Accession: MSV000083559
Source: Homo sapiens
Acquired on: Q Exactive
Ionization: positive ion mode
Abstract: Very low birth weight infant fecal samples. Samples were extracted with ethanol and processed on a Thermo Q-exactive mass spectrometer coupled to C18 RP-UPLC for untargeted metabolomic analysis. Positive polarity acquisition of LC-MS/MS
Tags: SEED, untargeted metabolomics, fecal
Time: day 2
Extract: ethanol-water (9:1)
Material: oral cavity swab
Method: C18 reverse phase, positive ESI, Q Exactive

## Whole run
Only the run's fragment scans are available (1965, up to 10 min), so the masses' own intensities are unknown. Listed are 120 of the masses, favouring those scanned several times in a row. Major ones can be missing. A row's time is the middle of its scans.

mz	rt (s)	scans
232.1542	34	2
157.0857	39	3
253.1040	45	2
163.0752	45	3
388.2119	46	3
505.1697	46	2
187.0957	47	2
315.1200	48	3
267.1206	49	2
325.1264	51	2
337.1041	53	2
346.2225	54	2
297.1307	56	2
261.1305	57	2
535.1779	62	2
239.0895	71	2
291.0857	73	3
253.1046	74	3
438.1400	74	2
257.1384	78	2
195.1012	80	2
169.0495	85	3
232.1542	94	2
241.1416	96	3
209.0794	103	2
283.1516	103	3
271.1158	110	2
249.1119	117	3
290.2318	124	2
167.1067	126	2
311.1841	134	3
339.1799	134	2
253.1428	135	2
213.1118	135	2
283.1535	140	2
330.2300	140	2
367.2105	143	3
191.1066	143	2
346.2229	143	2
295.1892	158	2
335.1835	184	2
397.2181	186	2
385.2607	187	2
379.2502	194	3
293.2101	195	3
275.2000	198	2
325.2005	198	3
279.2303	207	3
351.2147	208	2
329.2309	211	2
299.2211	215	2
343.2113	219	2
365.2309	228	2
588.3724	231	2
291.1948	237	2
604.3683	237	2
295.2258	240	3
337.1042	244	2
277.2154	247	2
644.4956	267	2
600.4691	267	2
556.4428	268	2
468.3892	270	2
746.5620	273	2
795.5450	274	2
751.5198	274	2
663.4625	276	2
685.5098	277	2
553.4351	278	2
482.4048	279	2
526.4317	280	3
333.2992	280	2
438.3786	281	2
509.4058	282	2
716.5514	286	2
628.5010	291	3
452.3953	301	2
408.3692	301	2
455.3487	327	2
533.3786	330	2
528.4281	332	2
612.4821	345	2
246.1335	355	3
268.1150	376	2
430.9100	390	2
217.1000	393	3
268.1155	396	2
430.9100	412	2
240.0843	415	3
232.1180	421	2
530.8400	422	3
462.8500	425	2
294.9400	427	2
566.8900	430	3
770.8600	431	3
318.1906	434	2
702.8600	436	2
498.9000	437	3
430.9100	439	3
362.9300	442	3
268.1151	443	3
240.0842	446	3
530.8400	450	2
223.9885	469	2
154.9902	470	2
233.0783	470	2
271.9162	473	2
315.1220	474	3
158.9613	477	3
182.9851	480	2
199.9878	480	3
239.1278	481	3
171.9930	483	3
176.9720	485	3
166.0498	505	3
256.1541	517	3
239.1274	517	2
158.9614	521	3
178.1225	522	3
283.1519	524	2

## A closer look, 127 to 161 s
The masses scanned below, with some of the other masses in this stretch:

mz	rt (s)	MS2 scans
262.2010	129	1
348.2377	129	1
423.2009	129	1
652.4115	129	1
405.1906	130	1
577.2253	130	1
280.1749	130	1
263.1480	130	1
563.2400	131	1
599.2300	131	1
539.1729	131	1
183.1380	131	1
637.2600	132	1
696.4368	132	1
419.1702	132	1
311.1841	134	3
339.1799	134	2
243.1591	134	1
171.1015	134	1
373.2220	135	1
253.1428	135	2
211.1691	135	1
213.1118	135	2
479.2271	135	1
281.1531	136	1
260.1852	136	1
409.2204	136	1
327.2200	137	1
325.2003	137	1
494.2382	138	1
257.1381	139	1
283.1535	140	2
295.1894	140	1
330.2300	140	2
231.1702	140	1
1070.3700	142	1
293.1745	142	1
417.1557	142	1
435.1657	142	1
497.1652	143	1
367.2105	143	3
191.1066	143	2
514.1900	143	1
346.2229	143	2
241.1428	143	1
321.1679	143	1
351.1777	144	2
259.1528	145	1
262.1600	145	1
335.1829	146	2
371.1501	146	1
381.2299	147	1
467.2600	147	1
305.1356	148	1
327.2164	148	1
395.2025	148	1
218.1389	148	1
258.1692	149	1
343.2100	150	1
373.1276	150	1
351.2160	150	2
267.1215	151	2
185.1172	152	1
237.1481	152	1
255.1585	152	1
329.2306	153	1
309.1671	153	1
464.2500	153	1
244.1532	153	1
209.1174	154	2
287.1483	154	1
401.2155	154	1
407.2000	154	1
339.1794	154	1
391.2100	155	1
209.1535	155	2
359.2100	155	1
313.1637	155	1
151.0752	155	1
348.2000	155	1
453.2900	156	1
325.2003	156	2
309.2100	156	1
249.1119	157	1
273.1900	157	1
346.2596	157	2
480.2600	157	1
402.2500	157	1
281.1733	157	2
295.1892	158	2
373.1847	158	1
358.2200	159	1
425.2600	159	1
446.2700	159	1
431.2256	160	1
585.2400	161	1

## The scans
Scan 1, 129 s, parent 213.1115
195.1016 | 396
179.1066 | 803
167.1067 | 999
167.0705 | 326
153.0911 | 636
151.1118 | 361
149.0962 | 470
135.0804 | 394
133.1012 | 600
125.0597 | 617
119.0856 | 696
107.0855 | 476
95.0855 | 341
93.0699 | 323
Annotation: Ion formula C11H17O4+; adduct and structure open. (p = 1.00).
Assigned peaks:
  93.0699: C7H9+
  95.0855: C7H11+
  107.0855: C8H11+
  119.0856: C9H11+
  125.0597: C7H9O2+
  151.1118: C10H15O+
  153.0911: C9H13O2+
  167.0705: C9H11O3+
  167.1067: C10H15O2+
  195.1016: C11H15O3+

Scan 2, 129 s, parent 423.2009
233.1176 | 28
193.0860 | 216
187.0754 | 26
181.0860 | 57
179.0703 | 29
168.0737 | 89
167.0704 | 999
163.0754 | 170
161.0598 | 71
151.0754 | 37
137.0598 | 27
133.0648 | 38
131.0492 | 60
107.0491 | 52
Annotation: [M+H]+ of C22H30O8; best candidate, uncertain: 5,5'-Dimethoxysecoisolariciresinol, COc1cc(CC(CO)C(CO)Cc2cc(OC)c(O)c(OC)c2)cc(OC)c1O. (p = 0.56). Class: Dibenzylbutane lignans.
Possible structures for C22H30O8 [M+H]+ (probability):
  56% 5,5'-Dimethoxysecoisolariciresinol, COc1cc(CC(CO)C(CO)Cc2cc(OC)c(O)c(OC)c2)cc(OC)c1O
  4% COc1cc(CC(O)C(O)CC(O)CCc2cc(OC)c(O)c(OC)c2)ccc1O
  40% other
Assigned peaks:
  107.0491: C7H7O+
  131.0492: C9H7O+
  161.0598: C10H9O2+
  163.0754: C10H11O2+
  167.0704: C9H11O3+
  181.0860: C10H13O3+
  193.0860: C11H13O3+

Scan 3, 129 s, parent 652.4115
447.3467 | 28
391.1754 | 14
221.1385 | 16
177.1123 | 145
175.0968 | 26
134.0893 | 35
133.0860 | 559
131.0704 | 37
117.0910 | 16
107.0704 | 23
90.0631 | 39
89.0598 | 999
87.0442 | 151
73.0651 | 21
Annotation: Tentative: HO-PEG14-OH (C28H58O15, [M+NH4]+), OCCOCCOCCOCCOCCOCCOCCOCCOCCOCCOCCOCCOCCOCCO, or a close isomer.
Assigned peaks:
  73.0651: C4H9O+
  87.0442: C4H7O2+
  89.0598: C4H9O2+
  117.0910: C6H13O2+
  131.0704: C6H11O3+
  175.0968: C8H15O4+
  177.1123: C8H17O4+
  221.1385: C10H21O5+

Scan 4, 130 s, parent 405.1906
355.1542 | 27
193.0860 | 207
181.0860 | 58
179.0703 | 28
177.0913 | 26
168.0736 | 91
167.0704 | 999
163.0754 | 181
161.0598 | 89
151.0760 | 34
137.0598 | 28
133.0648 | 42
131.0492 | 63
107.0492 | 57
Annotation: Elutes with scan 2, and together they fit one molecule, C22H30O8, as [M+H]+ there and [M+H-H2O]+ here. So this ion is probably C22H29O7+.
Assigned peaks:
  107.0492: C7H7O+
  131.0492: C9H7O+
  133.0648: C9H9O+
  161.0598: C10H9O2+
  163.0754: C10H11O2+
  167.0704: C9H11O3+
  181.0860: C10H13O3+
  193.0860: C11H13O3+

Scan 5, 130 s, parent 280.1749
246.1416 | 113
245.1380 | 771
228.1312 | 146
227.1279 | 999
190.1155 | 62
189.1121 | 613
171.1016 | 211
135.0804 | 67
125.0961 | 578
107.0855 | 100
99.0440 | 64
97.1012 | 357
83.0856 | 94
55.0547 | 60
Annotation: Ion C12H26NO6+, likely [M+NH4]+ of C12H22O6; structure open. (p = 1.00).
Assigned peaks:
  55.0547: C4H7+
  83.0856: C6H11+
  97.1012: C7H13+
  99.0440: C5H7O2+
  107.0855: C8H11+
  171.1016: C9H15O3+
  189.1121: C9H17O4+
  227.1279: C12H19O4+
  245.1380: C12H21O5+

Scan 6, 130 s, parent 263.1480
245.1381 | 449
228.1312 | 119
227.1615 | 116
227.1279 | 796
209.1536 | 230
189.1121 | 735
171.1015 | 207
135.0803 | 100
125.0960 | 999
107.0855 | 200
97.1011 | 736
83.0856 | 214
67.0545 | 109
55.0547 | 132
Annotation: Appears at about the same time as scan 5, and together they fit one molecule, C12H22O6, as [M+NH4]+ there and [M+H]+ here. C12H22O6, [M+H]+: MG 9:1;O2 or an isomer (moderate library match). Compound class: monoacylglycerol.
Assigned peaks:
  55.0547: C4H7+
  67.0545: C5H7+
  83.0856: C6H11+
  97.1011: C7H13+
  107.0855: C8H11+
  171.1015: C9H15O3+
  189.1121: C9H17O4+
  227.1279: C12H19O4+
  245.1381: C12H21O5+

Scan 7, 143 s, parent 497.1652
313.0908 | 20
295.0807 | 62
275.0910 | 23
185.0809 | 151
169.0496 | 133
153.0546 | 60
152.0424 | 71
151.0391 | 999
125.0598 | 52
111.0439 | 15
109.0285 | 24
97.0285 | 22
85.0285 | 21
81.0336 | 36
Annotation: Tentatively COc1cc(C(=O)OCC2OC(Oc3cc(OC)c(OC)c(OC)c3)C(O)C(O)C2O)ccc1O or a related isomer (C23H28O12, [M+H]+). (p = 0.53). Class: Tannins.
Assigned peaks:
  125.0598: C7H9O2+
  151.0391: C8H7O3+
  153.0546: C8H9O3+
  169.0496: C8H9O4+
  185.0809: C9H13O4+
  295.0807: C14H15O7+

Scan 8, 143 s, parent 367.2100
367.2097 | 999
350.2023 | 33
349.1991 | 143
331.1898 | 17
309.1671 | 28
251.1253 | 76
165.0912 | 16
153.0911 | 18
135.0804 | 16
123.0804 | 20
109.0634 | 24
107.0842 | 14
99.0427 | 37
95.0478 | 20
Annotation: Tentative composition C18H32NaO6+. (p = 0.77).
Assigned peaks:
  95.0478: C4H8NaO+
  99.0427: C3H8NaO2+
  109.0634: C5H10NaO+
  153.0911: C9H13O2+
  165.0912: C10H13O2+
  251.1253: C12H20NaO4+
  309.1671: C15H26NaO5+
  349.1991: C18H30NaO5+
  367.2097: precursor

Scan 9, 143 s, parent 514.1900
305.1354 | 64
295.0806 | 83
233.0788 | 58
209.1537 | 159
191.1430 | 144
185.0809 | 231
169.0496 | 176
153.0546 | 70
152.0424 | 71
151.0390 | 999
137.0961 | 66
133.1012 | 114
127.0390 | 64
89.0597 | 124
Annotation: Appears at about the same time as scan 7, and the two masses fit one molecule, C23H28O12, as [M+H]+ there and [M+NH4]+ here. Tentatively COc1cc(C(=O)OCC2OC(Oc3cc(OC)c(OC)c(OC)c3)C(O)C(O)C2O)ccc1O or a related isomer (C23H28O12, [M+NH4]+). (p = 0.51). Class: Tannins.
Possible structures for C23H28O12 [M+NH4]+ (probability):
  11% COc1cc(C(=O)OCC2OC(Oc3cc(OC)c(OC)c(OC)c3)C(O)C(O)C2O)ccc1O
  89% other
Assigned peaks:
  89.0597: C4H9O2+
  127.0390: C6H7O3+
  137.0961: C9H13O+
  151.0390: C8H7O3+
  153.0546: C8H9O3+
  169.0496: C8H9O4+
  185.0809: C9H13O4+
  191.1430: C13H19O+
  209.1537: C13H21O2+
  295.0806: C14H15O7+

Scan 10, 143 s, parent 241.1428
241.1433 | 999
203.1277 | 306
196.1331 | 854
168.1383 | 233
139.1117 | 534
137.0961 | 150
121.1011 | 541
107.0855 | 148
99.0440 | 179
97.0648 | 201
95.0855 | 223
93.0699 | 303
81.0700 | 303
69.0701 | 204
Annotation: Tentative composition C13H21O4+. (p = 0.87).
Possible structures for C13H20O4 [M+H]+ (probability):
  4% bis(prop-2-enyl) heptanedioate, C=CCOC(=O)CCCCCC(=O)OCC=C
  3% C#CCOC(=O)CCCCCCCCC(=O)O (in silico)
  3% 9-acetyloxynona-2,7-dienyl acetate, CC(=O)OCC=CCCCC=CCOC(C)=O
  90% other
Assigned peaks:
  69.0701: C5H9+
  81.0700: C6H9+
  93.0699: C7H9+
  95.0855: C7H11+
  97.0648: C6H9O+
  99.0440: C5H7O2+
  107.0855: C8H11+
  137.0961: C9H13O+
  139.1117: C9H15O+
  203.1277: C10H19O4+
  241.1433: precursor

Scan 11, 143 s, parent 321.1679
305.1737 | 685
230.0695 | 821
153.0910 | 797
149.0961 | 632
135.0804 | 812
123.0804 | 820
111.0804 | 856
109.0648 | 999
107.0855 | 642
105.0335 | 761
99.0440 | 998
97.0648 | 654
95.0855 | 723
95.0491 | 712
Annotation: Tentative composition C18H25O5+. This ion alone may not settle the call. (p = 0.62).
Assigned peaks:
  95.0491: C6H7O+
  95.0855: C7H11+
  97.0648: C6H9O+
  99.0440: C5H7O2+
  105.0335: C7H5O+
  107.0855: C8H11+
  109.0648: C7H9O+
  111.0804: C7H11O+
  153.0910: C9H13O2+

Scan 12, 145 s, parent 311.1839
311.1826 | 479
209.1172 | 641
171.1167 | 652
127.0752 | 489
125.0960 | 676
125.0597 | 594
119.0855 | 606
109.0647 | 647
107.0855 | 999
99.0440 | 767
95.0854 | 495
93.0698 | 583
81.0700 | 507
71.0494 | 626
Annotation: Tentative composition C17H27O5+. A better scan would help confirm this. (p = 0.85).
Assigned peaks:
  71.0494: C4H7O+
  81.0700: C6H9+
  93.0698: C7H9+
  95.0854: C7H11+
  99.0440: C5H7O2+
  107.0855: C8H11+
  109.0647: C7H9O+
  119.0855: C9H11+
  125.0597: C7H9O2+
  127.0752: C7H11O2+
  171.1167: C13H15+
  209.1172: C12H17O3+
  311.1826: precursor

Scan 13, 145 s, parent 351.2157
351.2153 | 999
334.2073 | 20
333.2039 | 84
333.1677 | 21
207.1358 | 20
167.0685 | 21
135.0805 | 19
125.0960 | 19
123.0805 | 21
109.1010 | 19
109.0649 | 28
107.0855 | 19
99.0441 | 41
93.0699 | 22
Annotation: Ion formula C18H32NaO5+; adduct and structure open. A better scan would help confirm this. (p = 0.95).
Assigned peaks:
  93.0699: C7H9+
  99.0441: C5H7O2+
  107.0855: C8H11+
  109.0649: C7H9O+
  109.1010: C8H13+
  167.0685: C7H12NaO3+
  207.1358: C11H20NaO2+
  333.2039: C18H30NaO4+
  351.2153: precursor

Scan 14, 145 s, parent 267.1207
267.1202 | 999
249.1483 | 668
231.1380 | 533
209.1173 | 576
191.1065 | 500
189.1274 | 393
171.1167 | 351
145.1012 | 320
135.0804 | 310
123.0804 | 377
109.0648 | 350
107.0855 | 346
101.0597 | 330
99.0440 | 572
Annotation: Ion C12H20NaO5+, likely [M+Na]+ of C12H20O5; structure open. (p = 0.86).
Assigned peaks:
  99.0440: C5H7O2+
  101.0597: C5H9O2+
  107.0855: C8H11+
  109.0648: C7H9O+
  145.1012: C11H13+
  191.1065: C12H15O2+
  209.1173: C12H17O3+
  267.1202: precursor

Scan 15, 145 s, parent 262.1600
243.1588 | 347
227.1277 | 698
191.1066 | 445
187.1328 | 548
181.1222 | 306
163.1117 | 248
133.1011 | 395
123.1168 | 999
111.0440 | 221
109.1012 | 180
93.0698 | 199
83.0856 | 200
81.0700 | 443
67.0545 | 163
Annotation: Fragments with one fitting formula: 123.1168 C9H15+, 109.1012 C8H13+, 83.0856 C6H11+, 81.0700 C6H9+, 67.0545 C5H7+. No confident formula. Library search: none.

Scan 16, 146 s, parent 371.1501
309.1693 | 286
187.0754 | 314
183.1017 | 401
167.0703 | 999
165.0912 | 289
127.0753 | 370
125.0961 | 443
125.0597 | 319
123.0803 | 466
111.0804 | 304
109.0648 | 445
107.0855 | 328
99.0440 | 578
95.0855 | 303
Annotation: Tentative composition C21H23O6+. A better scan would help confirm this. (p = 0.83).
Possible structures for C21H24O7 [M+H-H2O]+ (probability):
  14% Simulanol, COc1cc(C2Oc3c(OC)cc(C=CCO)cc3C2CO)cc(OC)c1O
  86% other
Assigned peaks:
  95.0855: C7H11+
  99.0440: C5H7O2+
  107.0855: C8H11+
  109.0648: C7H9O+
  111.0804: C7H11O+
  125.0597: C7H9O2+
  127.0753: C7H11O2+
  165.0912: C10H13O2+
  167.0703: C9H11O3+
  183.1017: C10H15O3+
  187.0754: C12H11O2+

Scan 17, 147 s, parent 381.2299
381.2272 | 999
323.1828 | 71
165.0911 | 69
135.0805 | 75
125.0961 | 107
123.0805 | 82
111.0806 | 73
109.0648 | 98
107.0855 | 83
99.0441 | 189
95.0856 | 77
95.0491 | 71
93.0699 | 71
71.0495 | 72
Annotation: Tentative composition C21H33O6+. (p = 0.74).
Assigned peaks:
  71.0495: C4H7O+
  93.0699: C7H9+
  95.0491: C6H7O+
  95.0856: C7H11+
  99.0441: C5H7O2+
  107.0855: C8H11+
  109.0648: C7H9O+
  111.0806: C7H11O+
  165.0911: C10H13O2+
  381.2272: precursor

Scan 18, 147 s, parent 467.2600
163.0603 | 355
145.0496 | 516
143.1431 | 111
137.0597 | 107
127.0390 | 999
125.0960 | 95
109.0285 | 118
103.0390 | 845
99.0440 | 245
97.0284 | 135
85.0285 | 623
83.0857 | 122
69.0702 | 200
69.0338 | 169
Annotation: Fragments with one fitting formula: 103.0390 C4H7O3+, 85.0285 C4H5O2+, 83.0857 C6H11+, 69.0702 C5H9+. No confident formula. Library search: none.

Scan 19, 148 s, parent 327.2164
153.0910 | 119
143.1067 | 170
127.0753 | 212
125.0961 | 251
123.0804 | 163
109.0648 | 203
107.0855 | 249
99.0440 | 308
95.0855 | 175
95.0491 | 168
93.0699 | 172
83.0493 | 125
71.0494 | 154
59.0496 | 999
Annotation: Ion C18H31O5+, likely [M+H]+ of C18H30O5; structure open. (p = 0.84).
Assigned peaks:
  59.0496: C3H7O+
  71.0494: C4H7O+
  83.0493: C5H7O+
  93.0699: C7H9+
  95.0491: C6H7O+
  95.0855: C7H11+
  99.0440: C5H7O2+
  107.0855: C8H11+
  109.0648: C7H9O+
  127.0753: C7H11O2+
  143.1067: C8H15O2+
  153.0910: C9H13O2+

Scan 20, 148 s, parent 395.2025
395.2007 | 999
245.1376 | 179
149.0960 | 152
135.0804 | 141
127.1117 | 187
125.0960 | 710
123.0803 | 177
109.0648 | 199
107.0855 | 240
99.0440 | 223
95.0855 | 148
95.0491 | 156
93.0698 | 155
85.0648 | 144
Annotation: Tentative composition C19H32NaO7+. This ion alone may not settle the call. (p = 0.87).
Assigned peaks:
  85.0648: C5H9O+
  93.0698: C7H9+
  95.0491: C6H7O+
  95.0855: C7H11+
  99.0440: C5H7O2+
  107.0855: C8H11+
  109.0648: C7H9O+
  127.1117: C8H15O+
  395.2007: precursor

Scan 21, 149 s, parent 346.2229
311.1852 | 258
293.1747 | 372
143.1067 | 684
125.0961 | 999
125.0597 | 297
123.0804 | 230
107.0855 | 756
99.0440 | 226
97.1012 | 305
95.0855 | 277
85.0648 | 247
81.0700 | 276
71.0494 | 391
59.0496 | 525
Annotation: Ion C17H32NO6+, likely [M+NH4]+ of C17H28O6; structure open. (p = 0.84).
Assigned peaks:
  59.0496: C3H7O+
  71.0494: C4H7O+
  81.0700: C6H9+
  85.0648: C5H9O+
  95.0855: C7H11+
  97.1012: C7H13+
  99.0440: C5H7O2+
  107.0855: C8H11+
  125.0597: C7H9O2+
  143.1067: C8H15O2+
  293.1747: C17H25O4+
  311.1852: C17H27O5+

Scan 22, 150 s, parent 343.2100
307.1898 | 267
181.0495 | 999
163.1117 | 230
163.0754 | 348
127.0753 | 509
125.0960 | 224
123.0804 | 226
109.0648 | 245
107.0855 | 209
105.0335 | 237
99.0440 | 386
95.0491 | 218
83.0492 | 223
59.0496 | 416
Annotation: Ion C18H31O6+, likely [M+H]+ of C18H30O6; structure open. (p = 0.80).
Assigned peaks:
  59.0496: C3H7O+
  83.0492: C5H7O+
  95.0491: C6H7O+
  99.0440: C5H7O2+
  105.0335: C7H5O+
  107.0855: C8H11+
  109.0648: C7H9O+
  127.0753: C7H11O2+
  163.0754: C10H11O2+
  163.1117: C11H15O+
  181.0495: C9H9O4+
  307.1898: C18H27O4+

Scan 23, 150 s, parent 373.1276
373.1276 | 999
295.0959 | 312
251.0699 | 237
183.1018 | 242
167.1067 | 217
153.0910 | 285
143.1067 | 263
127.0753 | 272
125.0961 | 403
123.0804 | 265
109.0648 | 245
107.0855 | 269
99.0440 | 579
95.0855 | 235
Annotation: Formula candidates: C20H21O7+, score 0.58. Assuming C20H21O7+: assigned ions: 295.0959 C18H15O4+, 251.0699 C16H11O3+, 183.1018 C10H15O3+, 167.1067 C10H15O2+, 153.0910 C9H13O2+, 143.1067 C8H15O2+, 127.0753 C7H11O2+, 109.0648 C7H9O+, 107.0855 C8H11+, 99.0440 C5H7O2+, 95.0855 C7H11+. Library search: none.

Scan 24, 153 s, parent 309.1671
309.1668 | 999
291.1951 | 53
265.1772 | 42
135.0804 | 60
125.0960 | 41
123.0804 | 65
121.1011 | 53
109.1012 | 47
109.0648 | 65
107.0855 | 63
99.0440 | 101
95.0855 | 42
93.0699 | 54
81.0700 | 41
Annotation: Mass differences fit CO2 to 265.1772. Fragments with one fitting formula: 109.1012 C8H13+, 107.0855 C8H11+, 95.0855 C7H11+, 93.0699 C7H9+, 81.0700 C6H9+. Formula candidates: C17H25O5+, score 0.39; C12H25N2O7+, score 0.12. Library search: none.

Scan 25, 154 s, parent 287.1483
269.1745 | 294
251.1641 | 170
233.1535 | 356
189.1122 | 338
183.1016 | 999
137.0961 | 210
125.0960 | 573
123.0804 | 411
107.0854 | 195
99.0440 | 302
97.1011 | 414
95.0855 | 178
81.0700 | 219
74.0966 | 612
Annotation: Ion C14H23O6+, likely [M+H]+ of C14H22O6; structure open. (p = 0.77).
Assigned peaks:
  81.0700: C6H9+
  95.0855: C7H11+
  97.1011: C7H13+
  99.0440: C5H7O2+
  107.0854: C8H11+
  137.0961: C9H13O+
  183.1016: C10H15O3+
  189.1122: C9H17O4+

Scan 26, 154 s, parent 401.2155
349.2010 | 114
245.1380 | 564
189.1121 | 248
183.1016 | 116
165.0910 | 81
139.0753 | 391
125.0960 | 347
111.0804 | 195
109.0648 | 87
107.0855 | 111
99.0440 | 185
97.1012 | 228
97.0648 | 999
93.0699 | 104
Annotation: Tentative composition C16H29N6O6+. The call may need more than this one scan. (p = 0.50).
Assigned peaks:
  93.0699: C7H9+
  97.0648: C6H9O+
  97.1012: C7H13+
  99.0440: C5H7O2+
  107.0855: C8H11+
  109.0648: C7H9O+
  111.0804: C7H11O+
  139.0753: C8H11O2+
  165.0910: C10H13O2+
  183.1016: C10H15O3+

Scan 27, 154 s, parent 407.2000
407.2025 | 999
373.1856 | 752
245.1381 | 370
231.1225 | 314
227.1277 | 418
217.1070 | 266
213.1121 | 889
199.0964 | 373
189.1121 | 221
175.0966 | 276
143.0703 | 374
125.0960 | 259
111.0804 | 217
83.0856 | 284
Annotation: Ion C20H32NaO7+, likely [M+Na]+ of C20H32O7; structure open. A better scan would help confirm this. (p = 0.74).
Assigned peaks:
  83.0856: C6H11+
  111.0804: C7H11O+
  143.0703: C7H11O3+
  175.0966: C8H15O4+
  189.1121: C9H17O4+
  199.0964: C10H15O4+
  213.1121: C11H17O4+
  217.1070: C10H17O5+
  227.1277: C12H19O4+
  231.1225: C11H19O5+
  245.1381: C12H21O5+
  407.2025: precursor

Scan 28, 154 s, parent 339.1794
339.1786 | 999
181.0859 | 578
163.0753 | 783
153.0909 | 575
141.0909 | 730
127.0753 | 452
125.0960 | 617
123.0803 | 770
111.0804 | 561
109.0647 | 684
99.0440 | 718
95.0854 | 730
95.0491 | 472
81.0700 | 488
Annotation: Tentative composition C18H27O6+. (p = 0.81).
Assigned peaks:
  81.0700: C6H9+
  95.0491: C6H7O+
  95.0854: C7H11+
  99.0440: C5H7O2+
  109.0647: C7H9O+
  111.0804: C7H11O+
  127.0753: C7H11O2+
  141.0909: C8H13O2+
  153.0909: C9H13O2+
  163.0753: C10H11O2+
  181.0859: C10H13O3+
  339.1786: precursor

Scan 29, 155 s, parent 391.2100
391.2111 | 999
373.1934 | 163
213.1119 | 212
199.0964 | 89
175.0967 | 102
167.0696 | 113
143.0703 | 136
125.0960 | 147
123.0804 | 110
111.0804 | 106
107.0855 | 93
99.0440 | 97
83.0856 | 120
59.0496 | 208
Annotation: Tentative composition C22H31O6+. A better scan would help confirm this. (p = 0.74).
Assigned peaks:
  59.0496: C3H7O+
  83.0856: C6H11+
  99.0440: C5H7O2+
  107.0855: C8H11+
  111.0804: C7H11O+
  143.0703: C7H11O3+
  167.0696: C9H11O3+
  175.0967: C8H15O4+
  199.0964: C10H15O4+
  213.1119: C11H17O4+
  391.2111: precursor

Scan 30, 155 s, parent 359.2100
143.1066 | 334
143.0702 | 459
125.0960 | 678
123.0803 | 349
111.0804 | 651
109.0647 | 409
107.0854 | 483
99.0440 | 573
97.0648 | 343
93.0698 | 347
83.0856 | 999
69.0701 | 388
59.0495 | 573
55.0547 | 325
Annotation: Fragments with one fitting formula: 107.0854 C8H11+, 93.0698 C7H9+, 83.0856 C6H11+, 69.0701 C5H9+, 59.0495 C3H7O+, 55.0547 C4H7+. No confident formula. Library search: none.

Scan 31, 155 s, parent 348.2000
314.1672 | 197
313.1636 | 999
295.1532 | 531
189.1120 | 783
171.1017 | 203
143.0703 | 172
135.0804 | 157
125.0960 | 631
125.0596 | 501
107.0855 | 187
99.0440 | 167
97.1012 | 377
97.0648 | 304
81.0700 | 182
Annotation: Tentative composition C16H30NO7+.
Assigned peaks:
  81.0700: C6H9+
  97.0648: C6H9O+
  97.1012: C7H13+
  99.0440: C5H7O2+
  107.0855: C8H11+
  125.0596: C7H9O2+
  143.0703: C7H11O3+
  171.1017: C9H15O3+
  189.1120: C9H17O4+
  295.1532: C16H23O5+
  313.1636: C16H25O6+

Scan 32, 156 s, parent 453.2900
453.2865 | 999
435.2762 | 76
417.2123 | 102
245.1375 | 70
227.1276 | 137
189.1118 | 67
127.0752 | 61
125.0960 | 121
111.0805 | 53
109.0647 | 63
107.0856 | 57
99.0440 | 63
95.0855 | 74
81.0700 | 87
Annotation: Fragments with one fitting formula: 107.0856 C8H11+, 95.0855 C7H11+, 81.0700 C6H9+. No confident formula. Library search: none.

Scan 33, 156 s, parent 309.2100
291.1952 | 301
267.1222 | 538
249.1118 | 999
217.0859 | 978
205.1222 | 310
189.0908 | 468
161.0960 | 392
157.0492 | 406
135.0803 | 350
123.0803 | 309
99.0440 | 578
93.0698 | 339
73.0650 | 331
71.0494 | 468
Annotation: Fragments with one fitting formula: 93.0698 C7H9+. No confident formula. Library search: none.

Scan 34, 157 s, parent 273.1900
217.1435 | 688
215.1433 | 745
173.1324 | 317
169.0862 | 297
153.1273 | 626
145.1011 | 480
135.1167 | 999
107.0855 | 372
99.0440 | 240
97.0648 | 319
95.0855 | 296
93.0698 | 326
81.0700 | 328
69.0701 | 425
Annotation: Fragments with one fitting formula: 95.0855 C7H11+, 81.0700 C6H9+, 69.0701 C5H9+. No confident formula. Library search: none.

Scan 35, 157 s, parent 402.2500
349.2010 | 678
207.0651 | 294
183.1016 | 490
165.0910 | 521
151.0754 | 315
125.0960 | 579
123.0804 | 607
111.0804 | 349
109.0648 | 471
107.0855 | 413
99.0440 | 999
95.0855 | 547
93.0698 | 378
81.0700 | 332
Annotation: Ion C20H36NO7+, likely [M+NH4]+ of C20H32O7; structure open. (p = 0.86).
Assigned peaks:
  81.0700: C6H9+
  93.0698: C7H9+
  95.0855: C7H11+
  99.0440: C5H7O2+
  107.0855: C8H11+
  109.0648: C7H9O+
  111.0804: C7H11O+
  151.0754: C9H11O2+
  165.0910: C10H13O2+
  183.1016: C10H15O3+
  207.0651: C11H11O4+
  349.2010: C20H29O5+

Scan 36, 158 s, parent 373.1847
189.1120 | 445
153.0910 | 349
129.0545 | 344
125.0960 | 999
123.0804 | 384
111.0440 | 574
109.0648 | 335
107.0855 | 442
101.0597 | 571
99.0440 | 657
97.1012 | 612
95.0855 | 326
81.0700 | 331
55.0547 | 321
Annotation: Ion formula C18H29O8+; adduct and structure open. A better scan would help confirm this. (p = 0.93).
Assigned peaks:
  55.0547: C4H7+
  81.0700: C6H9+
  95.0855: C7H11+
  97.1012: C7H13+
  99.0440: C5H7O2+
  101.0597: C5H9O2+
  107.0855: C8H11+
  109.0648: C7H9O+
  111.0440: C6H7O2+
  129.0545: C6H9O3+
  153.0910: C9H13O2+
  189.1120: C9H17O4+

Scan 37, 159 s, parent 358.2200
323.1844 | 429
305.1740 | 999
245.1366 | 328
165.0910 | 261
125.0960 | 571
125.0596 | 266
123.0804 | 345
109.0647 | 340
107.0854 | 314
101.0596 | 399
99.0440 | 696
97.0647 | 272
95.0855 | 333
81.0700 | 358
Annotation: Tentative composition C18H32NO6+. The call may need more than this one scan. (p = 0.57).
Assigned peaks:
  81.0700: C6H9+
  95.0855: C7H11+
  97.0647: C6H9O+
  99.0440: C5H7O2+
  101.0596: C5H9O2+
  107.0854: C8H11+
  109.0647: C7H9O+
  125.0596: C7H9O2+
  165.0910: C10H13O2+
  245.1366: C12H21O5+
  305.1740: C18H25O4+
  323.1844: C18H27O5+

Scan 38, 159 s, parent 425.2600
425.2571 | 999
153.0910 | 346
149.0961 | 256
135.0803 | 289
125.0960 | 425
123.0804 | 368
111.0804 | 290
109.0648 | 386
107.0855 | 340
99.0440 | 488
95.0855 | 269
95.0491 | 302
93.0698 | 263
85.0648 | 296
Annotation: Fragments with one fitting formula: 107.0855 C8H11+, 95.0855 C7H11+, 93.0698 C7H9+. No confident formula. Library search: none.

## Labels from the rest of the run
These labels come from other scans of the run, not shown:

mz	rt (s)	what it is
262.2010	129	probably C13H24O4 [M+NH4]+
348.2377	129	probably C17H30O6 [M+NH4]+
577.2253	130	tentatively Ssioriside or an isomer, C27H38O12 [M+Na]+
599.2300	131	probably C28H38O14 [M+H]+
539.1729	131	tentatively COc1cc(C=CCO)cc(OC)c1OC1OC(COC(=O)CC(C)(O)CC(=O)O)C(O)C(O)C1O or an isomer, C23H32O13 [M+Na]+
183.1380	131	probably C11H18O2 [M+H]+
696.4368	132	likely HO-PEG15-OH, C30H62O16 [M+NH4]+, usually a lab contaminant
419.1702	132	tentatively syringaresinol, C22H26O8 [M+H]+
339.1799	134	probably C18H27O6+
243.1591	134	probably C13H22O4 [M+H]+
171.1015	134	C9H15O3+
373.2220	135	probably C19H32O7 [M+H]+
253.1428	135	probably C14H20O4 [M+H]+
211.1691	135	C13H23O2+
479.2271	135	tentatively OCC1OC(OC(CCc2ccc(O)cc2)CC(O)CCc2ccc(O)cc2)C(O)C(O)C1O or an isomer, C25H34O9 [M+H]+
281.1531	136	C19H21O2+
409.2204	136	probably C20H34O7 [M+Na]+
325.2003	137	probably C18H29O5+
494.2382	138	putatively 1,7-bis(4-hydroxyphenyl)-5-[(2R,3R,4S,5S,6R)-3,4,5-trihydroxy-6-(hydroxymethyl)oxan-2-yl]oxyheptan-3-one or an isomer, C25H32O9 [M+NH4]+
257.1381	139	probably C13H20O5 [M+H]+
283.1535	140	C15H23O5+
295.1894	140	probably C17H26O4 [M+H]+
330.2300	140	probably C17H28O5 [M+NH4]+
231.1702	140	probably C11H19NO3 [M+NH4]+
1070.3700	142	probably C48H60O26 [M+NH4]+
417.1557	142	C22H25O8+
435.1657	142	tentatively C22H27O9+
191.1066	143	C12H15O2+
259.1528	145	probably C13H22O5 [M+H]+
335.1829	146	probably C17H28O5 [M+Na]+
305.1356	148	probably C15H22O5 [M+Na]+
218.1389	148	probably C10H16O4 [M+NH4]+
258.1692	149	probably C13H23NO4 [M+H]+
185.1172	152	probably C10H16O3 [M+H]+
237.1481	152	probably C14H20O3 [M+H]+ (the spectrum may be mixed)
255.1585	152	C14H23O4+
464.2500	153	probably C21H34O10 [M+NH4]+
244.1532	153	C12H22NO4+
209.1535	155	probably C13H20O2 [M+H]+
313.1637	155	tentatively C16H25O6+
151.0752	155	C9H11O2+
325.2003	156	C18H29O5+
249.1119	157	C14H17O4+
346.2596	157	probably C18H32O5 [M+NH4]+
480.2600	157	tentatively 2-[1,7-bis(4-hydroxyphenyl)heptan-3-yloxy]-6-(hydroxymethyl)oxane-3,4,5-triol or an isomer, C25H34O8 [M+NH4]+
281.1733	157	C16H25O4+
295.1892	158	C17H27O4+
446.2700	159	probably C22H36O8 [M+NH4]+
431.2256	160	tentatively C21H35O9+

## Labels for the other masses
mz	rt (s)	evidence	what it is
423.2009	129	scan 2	tentatively 5,5'-Dimethoxysecoisolariciresinol, C22H30O8 [M+H]+
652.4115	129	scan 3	tentatively HO-PEG14-OH or an isomer, C28H58O15 [M+NH4]+, usually a lab contaminant
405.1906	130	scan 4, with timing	probably [M+H-H2O]+ of the molecule that gives 423.2009 (tentatively 5,5'-Dimethoxysecoisolariciresinol)
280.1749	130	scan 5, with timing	probably [M+NH4]+ of the molecule that gives 263.1480 (tentatively MG 9:1;O2 or an isomer)
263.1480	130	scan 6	tentatively MG 9:1;O2 or an isomer, C12H22O6 [M+H]+
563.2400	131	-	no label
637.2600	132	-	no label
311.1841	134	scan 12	tentatively C17H27O5+
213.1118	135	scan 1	C11H17O4+
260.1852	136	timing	probably [M+NH4]+ of the molecule that gives 243.1591 (C13H22O4)
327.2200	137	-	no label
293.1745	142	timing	probably [M+H-2H2O]+ of the molecule that gives 346.2229 (C17H28O6)
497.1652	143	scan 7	tentatively COc1cc(C(=O)OCC2OC(Oc3cc(OC)c(OC)c(OC)c3)C(O)C(O)C2O)ccc1O or an isomer, C23H28O12 [M+H]+
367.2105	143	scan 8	tentatively C18H32NaO6+
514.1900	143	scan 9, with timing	probably [M+NH4]+ of the molecule that gives 497.1652 (C23H28O12)
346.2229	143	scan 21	probably C17H28O6 [M+NH4]+
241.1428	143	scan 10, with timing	probably [M+H-H2O]+ of the molecule that gives 259.1528 (C13H22O5)
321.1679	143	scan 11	tentatively C18H25O5+
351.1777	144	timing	probably [M+Na]+ of the molecule that gives 346.2229 (C17H28O6)
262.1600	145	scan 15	no label
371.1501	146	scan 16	tentatively C21H23O6+
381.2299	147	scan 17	tentatively C21H33O6+
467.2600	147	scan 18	no label
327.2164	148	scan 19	probably C18H30O5 [M+H]+
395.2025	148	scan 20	tentatively C19H32NaO7+
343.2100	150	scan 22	probably C18H30O6 [M+H]+
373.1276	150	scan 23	no label
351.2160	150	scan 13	probably C18H32NaO5+
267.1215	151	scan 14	probably C12H20O5 [M+Na]+
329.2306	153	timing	probably [M+H]+ of the molecule that gives 346.2596 (C18H32O5)
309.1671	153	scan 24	no label
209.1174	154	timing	probably [M+H-2H2O]+ of the molecule that gives 267.1215 (C12H20O5)
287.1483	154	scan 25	probably C14H22O6 [M+H]+
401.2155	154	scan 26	tentatively C16H29N6O6+
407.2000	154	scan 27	probably C20H32O7 [M+Na]+
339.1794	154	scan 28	tentatively C18H27O6+
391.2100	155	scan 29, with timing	tentatively C22H31O6+, though it may just be [2M+Na]+ of the molecule that gives 185.1172 (C10H16O3)
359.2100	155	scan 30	no label
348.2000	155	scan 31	tentatively C16H30NO7+
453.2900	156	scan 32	no label
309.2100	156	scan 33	no label
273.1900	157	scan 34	no label
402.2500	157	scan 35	probably C20H32O7 [M+NH4]+
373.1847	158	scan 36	probably C18H29O8+
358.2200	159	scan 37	tentatively C18H32NO6+
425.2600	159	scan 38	no label
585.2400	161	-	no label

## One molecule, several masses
- At 129 s, 2 masses probably come from one molecule, tentatively 5,5'-Dimethoxysecoisolariciresinol (C22H30O8): 423.2009 [M+H]+ and 405.1906 [M+H-H2O]+.
- At 130 s, 2 masses probably come from one molecule, tentatively MG 9:1;O2 or an isomer (C12H22O6): 263.1480 [M+H]+ and 280.1749 [M+NH4]+.
- At 134 s, 2 masses probably come from one molecule, C13H22O4: 243.1591 [M+H]+ and 260.1852 [M+NH4]+.
- At 143 s, 2 masses probably come from one molecule, tentatively COc1cc(C(=O)OCC2OC(Oc3cc(OC)c(OC)c(OC)c3)C(O)C(O)C2O)ccc1O or an isomer (C23H28O12): 497.1652 [M+H]+ and 514.1900 [M+NH4]+.
- At 143 s, 3 masses probably come from one molecule, C17H28O6: 346.2229 [M+NH4]+, 351.1777 [M+Na]+ and 293.1745 [M+H-2H2O]+.
- At 145 s, 2 masses probably come from one molecule, C13H22O5: 259.1528 [M+H]+ and 241.1428 [M+H-H2O]+.
- At 151 s, 2 masses probably come from one molecule, C12H20O5: 267.1215 [M+Na]+ and 209.1174 [M+H-2H2O]+.
- At 157 s, 2 masses probably come from one molecule, C18H32O5: 346.2596 [M+NH4]+ and 329.2306 [M+H]+.